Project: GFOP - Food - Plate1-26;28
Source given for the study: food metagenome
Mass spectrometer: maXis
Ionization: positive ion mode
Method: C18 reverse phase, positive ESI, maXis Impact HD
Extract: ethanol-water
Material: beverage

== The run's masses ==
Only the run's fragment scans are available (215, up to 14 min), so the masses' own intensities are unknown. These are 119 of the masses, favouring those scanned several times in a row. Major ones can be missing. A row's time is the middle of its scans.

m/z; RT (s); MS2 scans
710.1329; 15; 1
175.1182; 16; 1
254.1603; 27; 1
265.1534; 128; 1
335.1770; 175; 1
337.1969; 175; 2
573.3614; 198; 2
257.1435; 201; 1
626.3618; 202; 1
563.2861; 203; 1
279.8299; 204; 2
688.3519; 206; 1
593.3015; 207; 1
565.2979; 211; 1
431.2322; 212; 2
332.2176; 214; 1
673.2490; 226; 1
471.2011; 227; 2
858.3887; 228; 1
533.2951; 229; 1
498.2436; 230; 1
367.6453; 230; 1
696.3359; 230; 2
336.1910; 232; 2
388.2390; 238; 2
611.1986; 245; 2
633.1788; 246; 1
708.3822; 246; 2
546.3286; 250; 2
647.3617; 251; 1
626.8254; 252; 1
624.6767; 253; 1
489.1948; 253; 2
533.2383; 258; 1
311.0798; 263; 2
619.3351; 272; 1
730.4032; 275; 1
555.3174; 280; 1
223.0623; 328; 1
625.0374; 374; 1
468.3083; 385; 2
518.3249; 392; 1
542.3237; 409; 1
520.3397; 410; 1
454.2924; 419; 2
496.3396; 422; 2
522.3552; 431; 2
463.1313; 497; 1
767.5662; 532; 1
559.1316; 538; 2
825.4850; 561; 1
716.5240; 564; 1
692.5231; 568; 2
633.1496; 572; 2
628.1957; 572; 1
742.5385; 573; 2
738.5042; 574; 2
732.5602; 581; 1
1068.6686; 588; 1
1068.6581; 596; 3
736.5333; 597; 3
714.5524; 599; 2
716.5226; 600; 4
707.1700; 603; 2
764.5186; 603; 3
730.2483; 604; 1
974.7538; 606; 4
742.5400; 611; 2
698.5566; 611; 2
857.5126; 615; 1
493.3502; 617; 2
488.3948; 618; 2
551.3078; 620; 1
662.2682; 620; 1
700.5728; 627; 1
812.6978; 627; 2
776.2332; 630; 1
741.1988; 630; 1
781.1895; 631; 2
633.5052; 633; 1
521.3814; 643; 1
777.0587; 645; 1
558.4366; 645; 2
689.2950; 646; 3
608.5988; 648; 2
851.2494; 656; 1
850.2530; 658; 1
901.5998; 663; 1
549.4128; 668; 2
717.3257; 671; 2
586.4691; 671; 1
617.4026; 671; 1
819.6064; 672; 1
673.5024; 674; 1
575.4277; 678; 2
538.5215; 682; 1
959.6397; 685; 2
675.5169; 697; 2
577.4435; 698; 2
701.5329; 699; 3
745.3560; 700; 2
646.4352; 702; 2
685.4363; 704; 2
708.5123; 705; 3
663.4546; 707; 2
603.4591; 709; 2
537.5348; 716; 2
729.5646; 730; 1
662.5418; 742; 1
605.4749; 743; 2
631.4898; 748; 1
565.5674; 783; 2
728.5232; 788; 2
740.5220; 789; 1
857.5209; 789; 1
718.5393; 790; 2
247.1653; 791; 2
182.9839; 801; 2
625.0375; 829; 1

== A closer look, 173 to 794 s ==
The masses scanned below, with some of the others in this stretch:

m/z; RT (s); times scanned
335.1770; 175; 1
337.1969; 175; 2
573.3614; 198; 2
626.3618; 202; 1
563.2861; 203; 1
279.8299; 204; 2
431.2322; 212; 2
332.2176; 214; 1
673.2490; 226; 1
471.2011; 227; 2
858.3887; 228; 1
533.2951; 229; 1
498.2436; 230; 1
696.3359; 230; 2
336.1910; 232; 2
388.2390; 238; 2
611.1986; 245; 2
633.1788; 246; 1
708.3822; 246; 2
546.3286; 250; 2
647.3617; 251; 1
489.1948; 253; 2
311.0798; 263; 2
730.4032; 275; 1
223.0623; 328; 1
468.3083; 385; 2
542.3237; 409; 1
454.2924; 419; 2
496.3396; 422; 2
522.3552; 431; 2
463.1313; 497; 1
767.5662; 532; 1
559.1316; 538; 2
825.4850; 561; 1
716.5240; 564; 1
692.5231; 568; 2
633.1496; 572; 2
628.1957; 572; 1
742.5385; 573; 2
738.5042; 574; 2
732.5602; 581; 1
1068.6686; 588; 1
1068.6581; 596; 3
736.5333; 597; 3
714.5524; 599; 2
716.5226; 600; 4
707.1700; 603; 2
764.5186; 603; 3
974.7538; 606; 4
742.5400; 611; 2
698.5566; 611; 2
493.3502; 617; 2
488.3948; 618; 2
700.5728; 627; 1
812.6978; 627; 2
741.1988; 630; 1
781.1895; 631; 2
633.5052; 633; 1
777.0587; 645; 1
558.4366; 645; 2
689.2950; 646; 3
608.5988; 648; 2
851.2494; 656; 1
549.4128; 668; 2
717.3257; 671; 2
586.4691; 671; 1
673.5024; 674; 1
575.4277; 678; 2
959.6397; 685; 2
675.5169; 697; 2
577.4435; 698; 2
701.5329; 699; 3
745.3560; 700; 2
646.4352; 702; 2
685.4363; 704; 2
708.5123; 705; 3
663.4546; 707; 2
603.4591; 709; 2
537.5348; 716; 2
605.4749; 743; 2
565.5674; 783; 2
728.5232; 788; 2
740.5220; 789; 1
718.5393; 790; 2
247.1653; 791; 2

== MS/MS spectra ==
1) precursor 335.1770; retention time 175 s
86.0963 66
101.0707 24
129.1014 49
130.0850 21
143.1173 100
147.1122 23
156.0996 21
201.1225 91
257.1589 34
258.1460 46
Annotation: By mass alone: 101.0707 C4H9N2O+, 86.0963 C5H12N+.

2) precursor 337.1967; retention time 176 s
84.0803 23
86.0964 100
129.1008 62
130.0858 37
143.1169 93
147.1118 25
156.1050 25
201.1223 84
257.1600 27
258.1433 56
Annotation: By mass alone: 86.0964 C5H12N+, 84.0803 C5H10N+. Candidate ion formulas, none certain: C14H29N2O7+ 0.19.

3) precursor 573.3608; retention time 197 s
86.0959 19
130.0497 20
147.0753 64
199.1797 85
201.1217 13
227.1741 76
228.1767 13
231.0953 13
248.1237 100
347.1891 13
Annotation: Assigned product ions: 248.1237 C9H18N3O5+, 227.1741 C12H23N2O2+, 199.1797 C11H23N2O+. [M+H]+ of C26H48N6O8; a weak lead is CCC(C)C(NC(=O)C(N)CC(C)C)C(=O)NC(C(=O)NC(C(=O)NC(CCC(N)=O)C(=O)O)C(C)O)C(C)C or something close to it. Confidence 0.52.
Candidates for C26H48N6O8 [M+H]+, with the chance of each: CCC(C)C(NC(=O)C(N)CC(C)C)C(=O)NC(C(=O)NC(C(=O)NC(CCC(N)=O)C(=O)O)C(C)O)C(C)C 0.25; other 0.75

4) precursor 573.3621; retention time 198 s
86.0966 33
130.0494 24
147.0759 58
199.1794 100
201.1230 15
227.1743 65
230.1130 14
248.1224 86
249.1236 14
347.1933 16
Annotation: Fragments: 248.1224 C9H18N3O5+, 227.1743 C12H23N2O2+, 199.1794 C11H23N2O+. Likely formula C26H48N6O8 ([M+H]+, ion C26H49N6O8+). Confidence 0.95.
Candidates for C26H48N6O8 [M+H]+, with the chance of each: CCC(C)C(NC(=O)C(N)CC(C)C)C(=O)NC(C(=O)NC(C(=O)NC(CCC(N)=O)C(=O)O)C(C)O)C(C)C 0.26; other 0.74

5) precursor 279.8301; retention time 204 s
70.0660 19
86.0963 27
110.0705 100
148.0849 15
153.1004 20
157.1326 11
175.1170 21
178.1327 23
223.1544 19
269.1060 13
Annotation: By mass alone: 70.0660 C4H8N+.

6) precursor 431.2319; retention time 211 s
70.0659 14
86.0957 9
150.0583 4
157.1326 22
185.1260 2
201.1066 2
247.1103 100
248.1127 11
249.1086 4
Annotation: Peaks explained: 247.1103 C10H19N2O3S+, 157.1326 C8H17N2O+, 70.0659 C4H8N+. [M+H]+ of C19H34N4O5S; a weak lead is CCC(C)C(NC(=O)C(C)N)C(=O)N1CCCC1C(=O)NC(CCSC)C(=O)O or something close to it. Confidence 0.51.
Candidates for C19H34N4O5S [M+H]+, with the chance of each: CCC(C)C(NC(=O)C(C)N)C(=O)N1CCCC1C(=O)NC(CCSC)C(=O)O 0.35; CSCCC(NC(=O)C1CCCN1C(=O)C(CC(C)C)NC(=O)C(C)N)C(=O)O 0.18; other 0.47

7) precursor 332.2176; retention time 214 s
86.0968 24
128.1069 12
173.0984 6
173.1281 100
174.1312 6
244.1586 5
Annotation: Assigned ions: 173.1281 C8H17N2O2+, 86.0968 C5H12N+. Likely formula C15H29N3O5 ([M+H]+, ion C15H30N3O5+). Confidence 0.96.
Candidates for C15H29N3O5 [M+H]+, with the chance of each: Ser-Ile-Ile, CCC(C)C(NC(=O)C(NC(=O)C(N)CO)C(C)CC)C(=O)O 0.16; Ser-Ile-Leu, CCC(C)C(NC(=O)C(N)CO)C(=O)NC(CC(C)C)C(=O)O 0.10; Ser-Leu-Leu, CC(C)CC(NC(=O)C(CC(C)C)NC(=O)C(N)CO)C(=O)O 0.04; Ser-Leu-Ile, CCC(C)C(NC(=O)C(CC(C)C)NC(=O)C(N)CO)C(=O)O 0.04; other 0.66

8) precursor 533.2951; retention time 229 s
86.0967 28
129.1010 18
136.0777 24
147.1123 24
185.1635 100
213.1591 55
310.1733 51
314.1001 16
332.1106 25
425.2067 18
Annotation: By mass alone: 86.0967 C5H12N+.

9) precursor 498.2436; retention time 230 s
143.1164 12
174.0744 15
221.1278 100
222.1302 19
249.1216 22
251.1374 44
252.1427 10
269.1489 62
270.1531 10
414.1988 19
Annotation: Candidate ion formulas, none certain: C23H36N3O9+ 0.10.

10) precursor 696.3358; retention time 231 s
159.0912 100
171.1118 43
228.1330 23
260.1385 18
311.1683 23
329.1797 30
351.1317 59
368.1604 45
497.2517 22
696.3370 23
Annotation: Fragments: 228.1330 C10H18N3O3+, 171.1118 C8H15N2O2+, 159.0912 C10H11N2+. [M+H]+ of C34H45N7O9; a weak lead is CC(NC(=O)C(N)C(C)C)C(=O)NCC(=O)NC(C(=O)NC(Cc1c[nH]c2ccccc12)C(=O)NC(Cc1ccc(O)cc1)C(=O)O)C(C)O or something close to it. Confidence 0.52.
Candidates for C34H45N7O9 [M+H]+, with the chance of each: CC(NC(=O)C(N)C(C)C)C(=O)NCC(=O)NC(C(=O)NC(Cc1c[nH]c2ccccc12)C(=O)NC(Cc1ccc(O)cc1)C(=O)O)C(C)O 0.41; other 0.59

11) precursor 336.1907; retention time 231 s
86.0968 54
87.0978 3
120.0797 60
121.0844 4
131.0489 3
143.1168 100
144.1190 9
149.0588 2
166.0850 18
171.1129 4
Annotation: Assigned ions: 143.1168 C7H15N2O+, 120.0797 C8H10N+. [M+H]+ of C17H25N3O4; a weak lead is Gly-Leu-Phe, CC(C)CC(NC(=O)CN)C(=O)NC(Cc1ccccc1)C(=O)O or something close to it. Confidence 0.52.
Candidates for C17H25N3O4 [M+H]+, with the chance of each: Gly-Leu-Phe, CC(C)CC(NC(=O)CN)C(=O)NC(Cc1ccccc1)C(=O)O 0.29; Gly-Ile-Phe, CCC(C)C(NC(=O)CN)C(=O)NC(Cc1ccccc1)C(=O)O 0.03; other 0.68

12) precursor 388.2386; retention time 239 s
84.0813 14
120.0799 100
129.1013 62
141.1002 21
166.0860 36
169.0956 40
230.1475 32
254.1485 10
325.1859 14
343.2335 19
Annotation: By mass alone: 120.0799 C8H10N+, 84.0813 C5H10N+.

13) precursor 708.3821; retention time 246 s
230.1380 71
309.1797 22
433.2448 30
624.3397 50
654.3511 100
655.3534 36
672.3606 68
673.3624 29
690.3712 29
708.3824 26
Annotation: Neutral losses: H2O to 690.3712, 2 H2O to 672.3606, 3 H2O to 654.3511. Fragment formulas: 690.3712 C34H52N5O10+, 672.3606 C34H50N5O9+, 624.3397 C33H46N5O7+, 433.2448 C22H33N4O5+, 309.1797 C16H25N2O4+. Tentative composition C34H54N5O11+. Confidence 0.52.

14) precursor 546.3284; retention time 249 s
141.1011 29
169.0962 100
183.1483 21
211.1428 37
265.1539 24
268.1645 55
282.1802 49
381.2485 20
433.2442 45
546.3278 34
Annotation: [M+H]+ of C28H43N5O6; a weak lead is CCC(C)C(N)C(=O)N1CCCC1C(=O)NC(C)C(=O)NC(C(=O)NC(Cc1ccccc1)C(=O)O)C(C)C or something close to it. Confidence 0.52.
Candidates for C28H43N5O6 [M+H]+, with the chance of each: CCC(C)C(N)C(=O)N1CCCC1C(=O)NC(C)C(=O)NC(C(=O)NC(Cc1ccccc1)C(=O)O)C(C)C 0.41; CC(C)CC(N)C(=O)N1CCCC1C(=O)NC(C)C(=O)NC(C(=O)NC(Cc1ccccc1)C(=O)O)C(C)C (in silico) 0.04; other 0.55

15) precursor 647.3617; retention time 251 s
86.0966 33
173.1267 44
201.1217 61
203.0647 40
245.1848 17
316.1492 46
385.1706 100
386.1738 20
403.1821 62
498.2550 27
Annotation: Fragment formulas: 403.1821 C16H27N4O8+, 316.1492 C13H22N3O6+, 201.1217 C9H17N2O3+, 173.1267 C8H17N2O2+. [M+H]+ of C28H50N6O11; a weak lead is CCC(C)C(NC(=O)C(CC(=O)O)NC(=O)C(N)CO)C(=O)NC(CO)C(=O)NC(CC(C)C)C(=O)NC(CC(C)C)C(=O)O or something close to it. Confidence 0.51.

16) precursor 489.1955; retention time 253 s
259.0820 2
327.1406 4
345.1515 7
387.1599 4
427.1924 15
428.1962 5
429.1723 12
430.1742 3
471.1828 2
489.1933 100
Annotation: Peaks explained: 471.1828 C20H32NaO11+, 427.1924 C19H32NaO9+, 259.0820 C11H15O7+. Likely formula C20H34O12 ([M+Na]+, ion C20H34NaO12+). Confidence 0.97. Class: Saccharolipids.

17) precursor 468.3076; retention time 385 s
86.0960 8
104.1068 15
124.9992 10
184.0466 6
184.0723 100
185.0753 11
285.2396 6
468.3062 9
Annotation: Fragment formulas: 184.0723 C5H15NO4P+, 124.9992 C2H6O4P+, 104.1068 C5H14NO+, 86.0960 C5H12N+. [M+H]+ of LPC 14:0, C22H46NO7P (rule-based lipid annotation).

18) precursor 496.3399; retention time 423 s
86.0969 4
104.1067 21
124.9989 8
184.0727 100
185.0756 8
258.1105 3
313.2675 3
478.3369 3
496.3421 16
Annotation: Assigned product ions: 184.0727 C5H15NO4P+, 124.9989 C2H6O4P+, 104.1067 C5H14NO+, 86.0969 C5H12N+. Fragments are those of a lysophosphatidylcholine. Mass fits LPC 16:0, C24H50NO7P, as [M+H]+. Branching and the place of the chain on the backbone are not determined.

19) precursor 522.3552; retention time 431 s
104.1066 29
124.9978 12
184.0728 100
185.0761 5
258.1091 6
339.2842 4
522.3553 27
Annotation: Assigned ions: 258.1091 C8H21NO6P+, 184.0728 C5H15NO4P+, 104.1066 C5H14NO+. lysophosphatidylcholine; LPC 18:1; C26H52NO7P; [M+H]+.

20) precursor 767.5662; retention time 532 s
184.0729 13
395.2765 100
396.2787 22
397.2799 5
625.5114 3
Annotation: Tentative composition C42H80NaO10+. Confidence 0.74.

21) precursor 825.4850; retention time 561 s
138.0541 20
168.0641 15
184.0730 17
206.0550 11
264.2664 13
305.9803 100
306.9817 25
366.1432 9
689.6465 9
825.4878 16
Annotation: Tentative composition C46H75KO8P+. Another ion of the same compound would help confirm this.

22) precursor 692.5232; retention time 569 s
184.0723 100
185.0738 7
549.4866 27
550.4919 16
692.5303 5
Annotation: Fragment formulas: 550.4919 C31H69NO4P+, 549.4866 C35H65O4+, 184.0723 C5H15NO4P+. [M+H]+ of PC 29:0, C37H74NO8P (rule-based lipid annotation).

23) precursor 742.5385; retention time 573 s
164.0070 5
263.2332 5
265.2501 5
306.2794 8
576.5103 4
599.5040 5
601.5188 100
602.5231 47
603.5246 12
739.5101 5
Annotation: Assigned ions: 601.5188 C39H69O4+, 306.2794 C20H36NO+. Fragments are those of a phosphatidylethanolamine. Mass fits PE 36:3, C41H76NO8P, as [M+H]+. Only the total of carbons and double bonds is known.

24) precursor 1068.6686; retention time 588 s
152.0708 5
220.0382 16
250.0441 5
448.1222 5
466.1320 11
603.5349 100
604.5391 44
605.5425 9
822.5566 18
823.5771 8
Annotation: Likely formula C53H98NO18P ([M+H]+, ion C53H99NO18P+). This scan alone may not settle the call. Confidence 0.72.
Candidates for C53H98NO18P [M+H]+, with the chance of each: CCCCCCCCC=CCCCCCCCC(=O)OCC(COP(=O)(O)OCCNCC1(O)OCC(O)C(OC2OC(CO)C(O)C(O)C2O)C1O)OC(=O)CCCCCCCC=CCCCCCCCC (in silico) 0.10; other 0.90

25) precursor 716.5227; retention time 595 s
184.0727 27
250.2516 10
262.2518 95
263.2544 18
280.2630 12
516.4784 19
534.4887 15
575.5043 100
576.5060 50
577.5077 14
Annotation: Assigned product ions: 575.5043 C37H67O4+, 280.2630 C18H34NO+, 262.2518 C18H32N+, 184.0727 C5H15NO4P+. Ion formula C39H75NO8P+; adduct and structure open. Confidence 0.93.

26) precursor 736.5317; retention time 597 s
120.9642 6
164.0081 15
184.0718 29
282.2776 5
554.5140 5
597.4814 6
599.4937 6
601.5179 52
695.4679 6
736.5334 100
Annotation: Assigned product ions: 601.5179 C39H69O4+, 554.5140 C34H68NO4+, 282.2776 C18H36NO+, 184.0718 C5H15NO4P+. [M+H]+ of PC O-34:6, C42H74NO7P (rule-based lipid annotation). Sum composition; the individual chains are not resolved.

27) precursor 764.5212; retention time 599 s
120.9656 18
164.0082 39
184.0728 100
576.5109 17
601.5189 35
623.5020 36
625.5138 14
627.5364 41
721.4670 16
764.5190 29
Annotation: Assigned product ions: 601.5189 C39H69O4+, 164.0082 C2H8NNaO4P+. Ion formula C41H76NNaO8P+; adduct and structure open. Confidence 0.92.

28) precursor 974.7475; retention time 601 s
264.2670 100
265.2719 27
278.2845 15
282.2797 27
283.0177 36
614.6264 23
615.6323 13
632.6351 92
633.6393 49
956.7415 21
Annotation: [M+H]+ of C54H103NO13. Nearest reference: Hex2Cer 18:1;O2/24:0; the fit is partial. Double-bond positions are not determined.

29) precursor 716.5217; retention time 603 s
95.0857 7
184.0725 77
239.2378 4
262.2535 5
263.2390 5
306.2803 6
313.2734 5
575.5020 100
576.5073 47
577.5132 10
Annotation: Assigned product ions: 575.5020 C37H67O4+, 313.2734 C19H37O3+, 262.2535 C18H32N+, 184.0725 C5H15NO4P+, 95.0857 C7H11+. Ion formula C39H75NO8P+; adduct and structure open. Confidence 1.00. Class: Glycerophospholipids.

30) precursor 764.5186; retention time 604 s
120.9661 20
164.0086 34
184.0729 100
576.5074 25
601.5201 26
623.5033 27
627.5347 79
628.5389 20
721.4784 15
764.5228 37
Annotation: Fragment formulas: 721.4784 C39H71NaO8P+, 601.5201 C39H69O4+. Ion formula C41H76NNaO8P+; adduct and structure open. Confidence 0.92.

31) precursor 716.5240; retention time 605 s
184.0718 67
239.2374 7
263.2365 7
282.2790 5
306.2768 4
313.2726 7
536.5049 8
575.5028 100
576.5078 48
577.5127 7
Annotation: Assigned ions: 575.5028 C37H67O4+, 239.2374 C16H31O+, 184.0718 C5H15NO4P+. Ion formula C39H75NO8P+; adduct and structure open. Confidence 1.00.

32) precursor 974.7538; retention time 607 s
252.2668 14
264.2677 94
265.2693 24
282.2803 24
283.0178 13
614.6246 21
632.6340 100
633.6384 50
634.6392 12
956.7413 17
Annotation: Tentative: Hex2Cer 18:1;O2/24:0 (C54H103NO13, [M+H]+).

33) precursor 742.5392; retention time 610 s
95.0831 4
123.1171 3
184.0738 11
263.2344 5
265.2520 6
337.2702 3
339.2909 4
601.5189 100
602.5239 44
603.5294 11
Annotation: Fragments: 601.5189 C39H69O4+, 265.2520 C18H33O+, 263.2344 C18H31O+. Ion formula C41H77NO8P+; adduct and structure open. Confidence 1.00.

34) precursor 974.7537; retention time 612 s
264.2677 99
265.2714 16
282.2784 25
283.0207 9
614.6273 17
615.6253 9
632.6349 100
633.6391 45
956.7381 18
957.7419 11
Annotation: Fragment formulas: 956.7381 C54H102NO12+, 632.6349 C42H82NO2+, 282.2784 C18H36NO+, 264.2677 C18H34N+. Tentative: Hex2Cer 18:1;O2/24:0 (C54H103NO13, [M+H]+). Double-bond positions are not determined.

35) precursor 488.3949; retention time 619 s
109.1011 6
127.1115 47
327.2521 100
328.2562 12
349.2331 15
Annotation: Assigned ions: 327.2521 C19H35O4+, 127.1115 C8H15O+. Tentative composition C27H54NO6+.

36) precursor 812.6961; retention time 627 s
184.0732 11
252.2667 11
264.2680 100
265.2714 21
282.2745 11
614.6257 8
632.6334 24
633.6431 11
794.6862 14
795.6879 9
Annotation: Assigned product ions: 632.6334 C42H82NO2+, 264.2680 C18H34N+. [M+H]+ of HexCer 18:1;O2/24:0, C48H93NO8 (rule-based lipid annotation).

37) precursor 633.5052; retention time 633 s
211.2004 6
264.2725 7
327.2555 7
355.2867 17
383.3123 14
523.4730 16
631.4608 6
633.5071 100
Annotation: Ion formula C37H70NaO6+; adduct and structure open. This scan alone may not settle the call.

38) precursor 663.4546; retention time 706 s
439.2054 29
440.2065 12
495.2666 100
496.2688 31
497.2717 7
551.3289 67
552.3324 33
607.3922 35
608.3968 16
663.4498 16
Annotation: The precursor loses C4H8 (butene) to 607.3922. Putatively Tris(2,4-di-tert-butylphenyl)phosphate (C42H63O4P, [M+H]+): CC(C)(C)c1ccc(OP(=O)(Oc2ccc(C(C)(C)C)cc2C(C)(C)C)Oc2ccc(C(C)(C)C)cc2C(C)(C)C)c(C(C)(C)C)c1

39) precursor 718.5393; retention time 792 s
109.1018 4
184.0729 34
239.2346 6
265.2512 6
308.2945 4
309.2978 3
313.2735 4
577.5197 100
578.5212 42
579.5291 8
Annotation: Fragment formulas: 579.5291 C37H71O4+, 577.5197 C37H69O4+, 184.0729 C5H15NO4P+. Ion formula C39H77NO8P+; adduct and structure open. Confidence 1.00.

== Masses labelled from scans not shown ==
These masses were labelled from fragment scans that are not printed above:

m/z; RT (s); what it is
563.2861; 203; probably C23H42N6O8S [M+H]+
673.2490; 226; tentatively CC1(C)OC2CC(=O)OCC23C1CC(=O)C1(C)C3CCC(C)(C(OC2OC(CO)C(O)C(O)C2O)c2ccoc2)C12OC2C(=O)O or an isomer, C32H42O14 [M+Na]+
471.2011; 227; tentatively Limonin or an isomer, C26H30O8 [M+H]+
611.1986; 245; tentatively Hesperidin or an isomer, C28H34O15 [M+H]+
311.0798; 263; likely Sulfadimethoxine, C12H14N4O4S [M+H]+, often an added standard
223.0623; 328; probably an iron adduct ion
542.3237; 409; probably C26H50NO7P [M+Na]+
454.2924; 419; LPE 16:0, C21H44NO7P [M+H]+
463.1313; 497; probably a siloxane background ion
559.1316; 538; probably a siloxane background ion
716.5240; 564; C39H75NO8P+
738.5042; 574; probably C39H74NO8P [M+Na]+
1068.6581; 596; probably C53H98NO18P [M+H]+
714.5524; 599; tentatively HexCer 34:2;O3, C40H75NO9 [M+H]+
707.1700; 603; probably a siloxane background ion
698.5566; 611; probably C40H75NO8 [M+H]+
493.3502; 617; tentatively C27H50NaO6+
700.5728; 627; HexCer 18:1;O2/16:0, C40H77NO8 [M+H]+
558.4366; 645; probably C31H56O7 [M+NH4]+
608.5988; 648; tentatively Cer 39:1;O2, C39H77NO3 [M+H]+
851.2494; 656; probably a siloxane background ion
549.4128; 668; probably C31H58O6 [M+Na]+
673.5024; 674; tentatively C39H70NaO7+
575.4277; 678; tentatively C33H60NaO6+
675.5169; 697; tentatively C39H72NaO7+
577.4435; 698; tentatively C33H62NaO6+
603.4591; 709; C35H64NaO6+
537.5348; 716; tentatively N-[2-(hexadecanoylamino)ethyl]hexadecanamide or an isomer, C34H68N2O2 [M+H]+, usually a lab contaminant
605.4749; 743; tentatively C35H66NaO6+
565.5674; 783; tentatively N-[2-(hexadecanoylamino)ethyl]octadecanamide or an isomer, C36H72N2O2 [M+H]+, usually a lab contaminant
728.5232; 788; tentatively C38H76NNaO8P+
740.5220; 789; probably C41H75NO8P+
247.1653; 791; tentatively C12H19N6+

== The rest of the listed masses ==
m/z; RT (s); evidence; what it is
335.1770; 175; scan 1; unassigned
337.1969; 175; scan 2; unassigned
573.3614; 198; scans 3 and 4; tentatively CCC(C)C(NC(=O)C(N)CC(C)C)C(=O)NC(C(=O)NC(C(=O)NC(CCC(N)=O)C(=O)O)C(C)O)C(C)C or an isomer, C26H48N6O8 [M+H]+
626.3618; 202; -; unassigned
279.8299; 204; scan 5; unassigned
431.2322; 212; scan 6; tentatively CCC(C)C(NC(=O)C(C)N)C(=O)N1CCCC1C(=O)NC(CCSC)C(=O)O or an isomer, C19H34N4O5S [M+H]+
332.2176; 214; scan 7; probably C15H29N3O5 [M+H]+
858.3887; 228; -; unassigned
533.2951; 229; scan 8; unassigned
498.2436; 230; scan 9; unassigned
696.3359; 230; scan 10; tentatively CC(NC(=O)C(N)C(C)C)C(=O)NCC(=O)NC(C(=O)NC(Cc1c[nH]c2ccccc12)C(=O)NC(Cc1ccc(O)cc1)C(=O)O)C(C)O or an isomer, C34H45N7O9 [M+H]+
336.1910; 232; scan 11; tentatively Gly-Leu-Phe or an isomer, C17H25N3O4 [M+H]+
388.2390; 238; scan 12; unassigned
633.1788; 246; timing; probably [M+Na]+ of the molecule that gives 611.1986 (tentatively Hesperidin or an isomer)
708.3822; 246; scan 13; tentatively C34H54N5O11+
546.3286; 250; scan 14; tentatively CCC(C)C(N)C(=O)N1CCCC1C(=O)NC(C)C(=O)NC(C(=O)NC(Cc1ccccc1)C(=O)O)C(C)C or an isomer, C28H43N5O6 [M+H]+
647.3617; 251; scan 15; tentatively CCC(C)C(NC(=O)C(CC(=O)O)NC(=O)C(N)CO)C(=O)NC(CO)C(=O)NC(CC(C)C)C(=O)NC(CC(C)C)C(=O)O or an isomer, C28H50N6O11 [M+H]+
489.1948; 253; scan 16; probably C20H34O12 [M+Na]+
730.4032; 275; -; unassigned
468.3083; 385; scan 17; LPC 14:0, C22H46NO7P [M+H]+
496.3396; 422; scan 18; LPC 16:0, C24H50NO7P [M+H]+
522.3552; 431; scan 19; LPC 18:1, C26H52NO7P [M+H]+
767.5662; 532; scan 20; tentatively C42H80NaO10+
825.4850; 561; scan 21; tentatively C46H75KO8P+
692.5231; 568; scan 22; PC 29:0, C37H74NO8P [M+H]+
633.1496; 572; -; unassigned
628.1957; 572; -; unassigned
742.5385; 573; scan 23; PE 36:3, C41H76NO8P [M+H]+
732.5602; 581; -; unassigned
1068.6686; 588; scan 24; probably C53H98NO18P [M+H]+
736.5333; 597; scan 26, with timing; PC O-34:6, C42H74NO7P [M+H]+, though it may just be [M+Na]+ of the molecule that gives 714.5524 (tentatively HexCer 34:2;O3)
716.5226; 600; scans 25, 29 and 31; C39H75NO8P+
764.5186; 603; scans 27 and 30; C41H76NNaO8P+
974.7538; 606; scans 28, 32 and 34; tentatively Hex2Cer 18:1;O2/24:0 or an isomer, C54H103NO13 [M+H]+
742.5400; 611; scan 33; C41H77NO8P+
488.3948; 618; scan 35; tentatively C27H54NO6+
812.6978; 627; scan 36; HexCer 18:1;O2/24:0, C48H93NO8 [M+H]+
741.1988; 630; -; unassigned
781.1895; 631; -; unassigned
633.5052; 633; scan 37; probably C37H70NaO6+
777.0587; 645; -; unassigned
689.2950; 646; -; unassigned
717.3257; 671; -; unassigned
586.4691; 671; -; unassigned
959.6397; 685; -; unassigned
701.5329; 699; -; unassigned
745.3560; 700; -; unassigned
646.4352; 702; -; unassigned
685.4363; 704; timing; probably [M+Na]+ of the molecule that gives 663.4546 (putatively Tris(2,4-di-tert-butylphenyl)phosphate), usually a lab contaminant
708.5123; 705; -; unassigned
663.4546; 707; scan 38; putatively Tris(2,4-di-tert-butylphenyl)phosphate, C42H63O4P [M+H]+, usually a lab contaminant
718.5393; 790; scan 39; C39H77NO8P+

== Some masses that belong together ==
- At 245 s, 2 masses probably come from one molecule, tentatively Hesperidin or an isomer (C28H34O15): 611.1986 [M+H]+ and 633.1788 [M+Na]+.
- At 707 s, 2 masses probably come from one molecule, putatively Tris(2,4-di-tert-butylphenyl)phosphate (C42H63O4P), usually a lab contaminant: 663.4546 [M+H]+ and 685.4363 [M+Na]+.